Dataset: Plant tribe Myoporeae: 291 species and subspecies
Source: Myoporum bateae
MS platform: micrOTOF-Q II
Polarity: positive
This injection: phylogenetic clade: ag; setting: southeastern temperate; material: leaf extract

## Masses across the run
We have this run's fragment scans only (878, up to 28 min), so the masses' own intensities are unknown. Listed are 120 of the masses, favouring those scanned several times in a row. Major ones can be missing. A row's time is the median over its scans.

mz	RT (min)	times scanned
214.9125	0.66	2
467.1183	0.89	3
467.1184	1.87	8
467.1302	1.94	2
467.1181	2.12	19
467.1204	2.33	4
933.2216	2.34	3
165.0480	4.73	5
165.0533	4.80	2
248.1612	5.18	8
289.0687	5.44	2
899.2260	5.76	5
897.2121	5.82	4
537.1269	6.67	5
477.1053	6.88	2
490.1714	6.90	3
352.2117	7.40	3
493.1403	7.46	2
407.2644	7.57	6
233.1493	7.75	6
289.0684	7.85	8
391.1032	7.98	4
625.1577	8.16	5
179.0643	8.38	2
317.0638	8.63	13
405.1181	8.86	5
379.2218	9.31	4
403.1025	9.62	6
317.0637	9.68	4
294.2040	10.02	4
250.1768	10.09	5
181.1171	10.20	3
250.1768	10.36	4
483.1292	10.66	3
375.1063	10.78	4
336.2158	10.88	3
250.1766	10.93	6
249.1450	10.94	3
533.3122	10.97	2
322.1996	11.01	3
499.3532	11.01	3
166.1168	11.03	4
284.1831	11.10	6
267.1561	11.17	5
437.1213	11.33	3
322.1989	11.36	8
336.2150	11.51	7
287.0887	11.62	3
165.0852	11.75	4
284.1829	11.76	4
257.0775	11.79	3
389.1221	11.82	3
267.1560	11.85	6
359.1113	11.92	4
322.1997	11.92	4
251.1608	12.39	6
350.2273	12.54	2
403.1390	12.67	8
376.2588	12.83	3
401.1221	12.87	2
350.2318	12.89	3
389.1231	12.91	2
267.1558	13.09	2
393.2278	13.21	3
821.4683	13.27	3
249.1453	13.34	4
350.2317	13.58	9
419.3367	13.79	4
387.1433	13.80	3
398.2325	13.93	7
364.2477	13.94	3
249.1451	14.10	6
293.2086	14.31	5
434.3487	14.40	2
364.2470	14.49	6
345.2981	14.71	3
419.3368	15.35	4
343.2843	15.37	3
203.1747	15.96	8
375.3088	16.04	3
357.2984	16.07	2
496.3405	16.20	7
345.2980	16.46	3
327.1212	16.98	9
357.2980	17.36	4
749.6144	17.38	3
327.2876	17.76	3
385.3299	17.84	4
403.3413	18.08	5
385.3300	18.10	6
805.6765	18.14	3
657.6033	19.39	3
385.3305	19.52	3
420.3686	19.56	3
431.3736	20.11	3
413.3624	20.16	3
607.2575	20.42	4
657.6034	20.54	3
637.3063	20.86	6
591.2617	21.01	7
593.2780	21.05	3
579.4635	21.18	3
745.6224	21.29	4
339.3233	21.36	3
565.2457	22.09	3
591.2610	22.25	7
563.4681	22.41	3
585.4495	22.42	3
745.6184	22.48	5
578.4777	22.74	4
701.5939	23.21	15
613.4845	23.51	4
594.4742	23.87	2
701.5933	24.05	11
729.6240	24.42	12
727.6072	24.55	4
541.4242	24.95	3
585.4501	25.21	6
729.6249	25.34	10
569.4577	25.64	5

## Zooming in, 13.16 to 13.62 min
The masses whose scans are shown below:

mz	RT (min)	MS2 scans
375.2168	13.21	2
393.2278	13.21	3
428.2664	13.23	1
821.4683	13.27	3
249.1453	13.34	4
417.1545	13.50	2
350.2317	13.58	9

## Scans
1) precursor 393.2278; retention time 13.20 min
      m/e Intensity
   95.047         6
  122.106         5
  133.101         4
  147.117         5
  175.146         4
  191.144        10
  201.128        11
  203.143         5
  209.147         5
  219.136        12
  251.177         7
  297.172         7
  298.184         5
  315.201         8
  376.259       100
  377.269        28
Ion formula probably C22H33O6+. Possibly formed in the source. Much of the strong signal is not assigned to this ion.

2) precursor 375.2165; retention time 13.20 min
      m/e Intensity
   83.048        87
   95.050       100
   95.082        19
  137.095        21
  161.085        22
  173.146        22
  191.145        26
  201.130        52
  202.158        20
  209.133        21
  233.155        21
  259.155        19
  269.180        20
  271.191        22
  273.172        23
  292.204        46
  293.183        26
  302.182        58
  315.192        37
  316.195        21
The ion is C22H31O5+. Likely class: Prenol lipids. Possibly formed in the source.

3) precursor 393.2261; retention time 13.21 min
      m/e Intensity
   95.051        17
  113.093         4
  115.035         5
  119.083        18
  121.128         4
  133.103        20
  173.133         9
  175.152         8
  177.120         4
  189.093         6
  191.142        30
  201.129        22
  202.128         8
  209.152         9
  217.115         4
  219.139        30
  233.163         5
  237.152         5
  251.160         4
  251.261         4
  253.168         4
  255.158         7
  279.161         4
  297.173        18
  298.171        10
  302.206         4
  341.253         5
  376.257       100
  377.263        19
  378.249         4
Peaks explained: 219.139 C14H19O2+, 201.129 C14H17O+, 191.142 C13H19O+, 133.103 C10H13+. The ion is C22H33O6+. Possibly formed in the source.

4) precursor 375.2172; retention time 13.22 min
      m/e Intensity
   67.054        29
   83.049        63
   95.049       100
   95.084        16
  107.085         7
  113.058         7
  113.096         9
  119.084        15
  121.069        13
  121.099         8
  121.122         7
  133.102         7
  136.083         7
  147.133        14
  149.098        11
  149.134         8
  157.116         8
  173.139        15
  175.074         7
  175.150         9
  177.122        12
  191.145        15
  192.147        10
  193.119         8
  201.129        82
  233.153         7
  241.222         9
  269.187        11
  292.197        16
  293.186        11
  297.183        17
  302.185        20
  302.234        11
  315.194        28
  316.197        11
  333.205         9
Peaks explained: 201.129 C14H17O+, 95.049 C6H7O+, 83.049 C5H7O+. Ion formula probably C22H31O5+. Likely class: Prenol lipids. Possibly formed in the source.

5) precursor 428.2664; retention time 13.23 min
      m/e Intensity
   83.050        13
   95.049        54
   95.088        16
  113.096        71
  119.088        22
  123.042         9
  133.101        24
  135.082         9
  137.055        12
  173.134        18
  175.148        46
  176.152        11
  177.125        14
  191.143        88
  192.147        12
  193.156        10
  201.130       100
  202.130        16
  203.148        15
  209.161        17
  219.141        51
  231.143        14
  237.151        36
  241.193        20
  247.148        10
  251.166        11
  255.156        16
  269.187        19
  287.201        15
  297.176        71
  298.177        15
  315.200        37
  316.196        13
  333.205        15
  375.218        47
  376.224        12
The ion is C22H38NO7+. Likely class: Prenol lipids.

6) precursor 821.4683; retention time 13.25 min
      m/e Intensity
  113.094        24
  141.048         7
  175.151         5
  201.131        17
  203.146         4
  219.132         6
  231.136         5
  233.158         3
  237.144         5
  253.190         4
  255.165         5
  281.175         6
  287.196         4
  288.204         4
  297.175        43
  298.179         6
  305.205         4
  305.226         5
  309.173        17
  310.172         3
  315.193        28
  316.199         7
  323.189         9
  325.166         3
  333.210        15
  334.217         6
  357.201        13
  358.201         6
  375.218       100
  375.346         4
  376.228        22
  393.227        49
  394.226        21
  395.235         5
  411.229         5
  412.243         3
Fragments: 375.218 C22H31O5+, 315.193 C20H27O3+, 309.173 C17H25O5+. Ion formula probably C44H69O14+.

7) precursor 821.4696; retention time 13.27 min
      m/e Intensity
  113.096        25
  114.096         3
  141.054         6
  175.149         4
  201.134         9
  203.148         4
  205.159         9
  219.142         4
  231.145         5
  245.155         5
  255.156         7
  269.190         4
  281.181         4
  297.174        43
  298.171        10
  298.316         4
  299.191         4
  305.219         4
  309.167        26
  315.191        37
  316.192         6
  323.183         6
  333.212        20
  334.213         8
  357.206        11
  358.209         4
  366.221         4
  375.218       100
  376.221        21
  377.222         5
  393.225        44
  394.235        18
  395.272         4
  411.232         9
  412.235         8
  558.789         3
Ion formula probably C44H69O14+.

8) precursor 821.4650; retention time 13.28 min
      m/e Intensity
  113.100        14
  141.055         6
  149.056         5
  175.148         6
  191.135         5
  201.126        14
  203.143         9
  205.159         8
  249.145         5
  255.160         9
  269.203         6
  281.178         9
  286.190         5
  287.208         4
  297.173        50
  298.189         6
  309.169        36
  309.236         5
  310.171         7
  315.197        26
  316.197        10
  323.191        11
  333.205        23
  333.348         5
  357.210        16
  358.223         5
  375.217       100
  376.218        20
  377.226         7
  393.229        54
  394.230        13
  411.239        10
Ion formula probably C44H69O14+.

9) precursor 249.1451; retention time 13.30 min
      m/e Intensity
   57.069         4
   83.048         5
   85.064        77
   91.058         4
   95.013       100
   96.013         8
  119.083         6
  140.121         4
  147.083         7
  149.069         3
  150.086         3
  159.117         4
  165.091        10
Tentative formulas, best first: C15H21O3+ 0.41.

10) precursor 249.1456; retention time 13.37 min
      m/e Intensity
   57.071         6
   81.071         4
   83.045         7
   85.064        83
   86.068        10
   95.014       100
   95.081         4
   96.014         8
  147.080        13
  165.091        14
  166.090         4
Tentative formulas, best first: C15H21O3+ 0.57. Under C15H21O3+: assigned ions: 165.091 C10H13O2+, 147.080 C10H11O+, 95.014 C5H3O2+, 85.064 C5H9O+.

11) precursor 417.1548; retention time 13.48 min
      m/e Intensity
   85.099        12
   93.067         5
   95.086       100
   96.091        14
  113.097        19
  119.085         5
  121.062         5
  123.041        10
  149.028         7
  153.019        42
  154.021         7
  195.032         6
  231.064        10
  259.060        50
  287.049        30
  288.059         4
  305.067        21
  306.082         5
Tentative formulas, best first: C21H26N2O5P+ 0.13.

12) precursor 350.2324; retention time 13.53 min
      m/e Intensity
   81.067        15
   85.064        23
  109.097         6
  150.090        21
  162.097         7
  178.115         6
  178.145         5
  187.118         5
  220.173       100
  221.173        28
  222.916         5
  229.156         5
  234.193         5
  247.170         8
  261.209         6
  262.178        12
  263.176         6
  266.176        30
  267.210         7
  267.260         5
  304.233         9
Ion formula probably C20H32NO4+.

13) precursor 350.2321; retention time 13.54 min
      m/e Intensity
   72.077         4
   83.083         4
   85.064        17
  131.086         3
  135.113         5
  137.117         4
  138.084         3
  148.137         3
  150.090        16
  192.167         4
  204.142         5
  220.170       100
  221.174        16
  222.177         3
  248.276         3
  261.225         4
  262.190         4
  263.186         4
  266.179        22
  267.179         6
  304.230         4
Tentative formulas, best first: C17H36NO4S+ 0.28.

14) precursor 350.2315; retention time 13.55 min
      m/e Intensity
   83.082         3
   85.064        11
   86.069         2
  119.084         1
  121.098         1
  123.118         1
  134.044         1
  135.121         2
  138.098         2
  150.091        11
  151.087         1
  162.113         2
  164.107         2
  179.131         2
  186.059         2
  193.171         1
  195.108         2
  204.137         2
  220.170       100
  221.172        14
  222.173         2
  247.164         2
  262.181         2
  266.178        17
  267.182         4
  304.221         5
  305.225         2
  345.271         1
Assigned product ions: 266.178 C15H24NO3+, 220.170 C14H22NO+, 150.091 C9H12NO+. Ion formula probably C20H32NO4+.

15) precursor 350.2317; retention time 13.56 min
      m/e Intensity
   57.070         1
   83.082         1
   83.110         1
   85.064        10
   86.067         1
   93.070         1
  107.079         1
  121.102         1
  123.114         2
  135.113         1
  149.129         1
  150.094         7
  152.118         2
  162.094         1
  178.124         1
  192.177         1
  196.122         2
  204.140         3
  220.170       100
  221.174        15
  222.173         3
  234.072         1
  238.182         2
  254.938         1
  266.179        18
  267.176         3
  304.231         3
Ion formula probably C20H32NO4+.

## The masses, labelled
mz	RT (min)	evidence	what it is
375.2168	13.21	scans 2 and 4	C22H31O5+
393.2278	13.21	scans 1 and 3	tentatively C22H33O6+ (the spectrum may be mixed)
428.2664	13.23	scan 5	C22H38NO7+
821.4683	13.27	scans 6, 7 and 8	tentatively C44H69O14+
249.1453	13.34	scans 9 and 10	no label
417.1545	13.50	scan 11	no label
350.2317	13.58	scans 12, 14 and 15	tentatively C20H32NO4+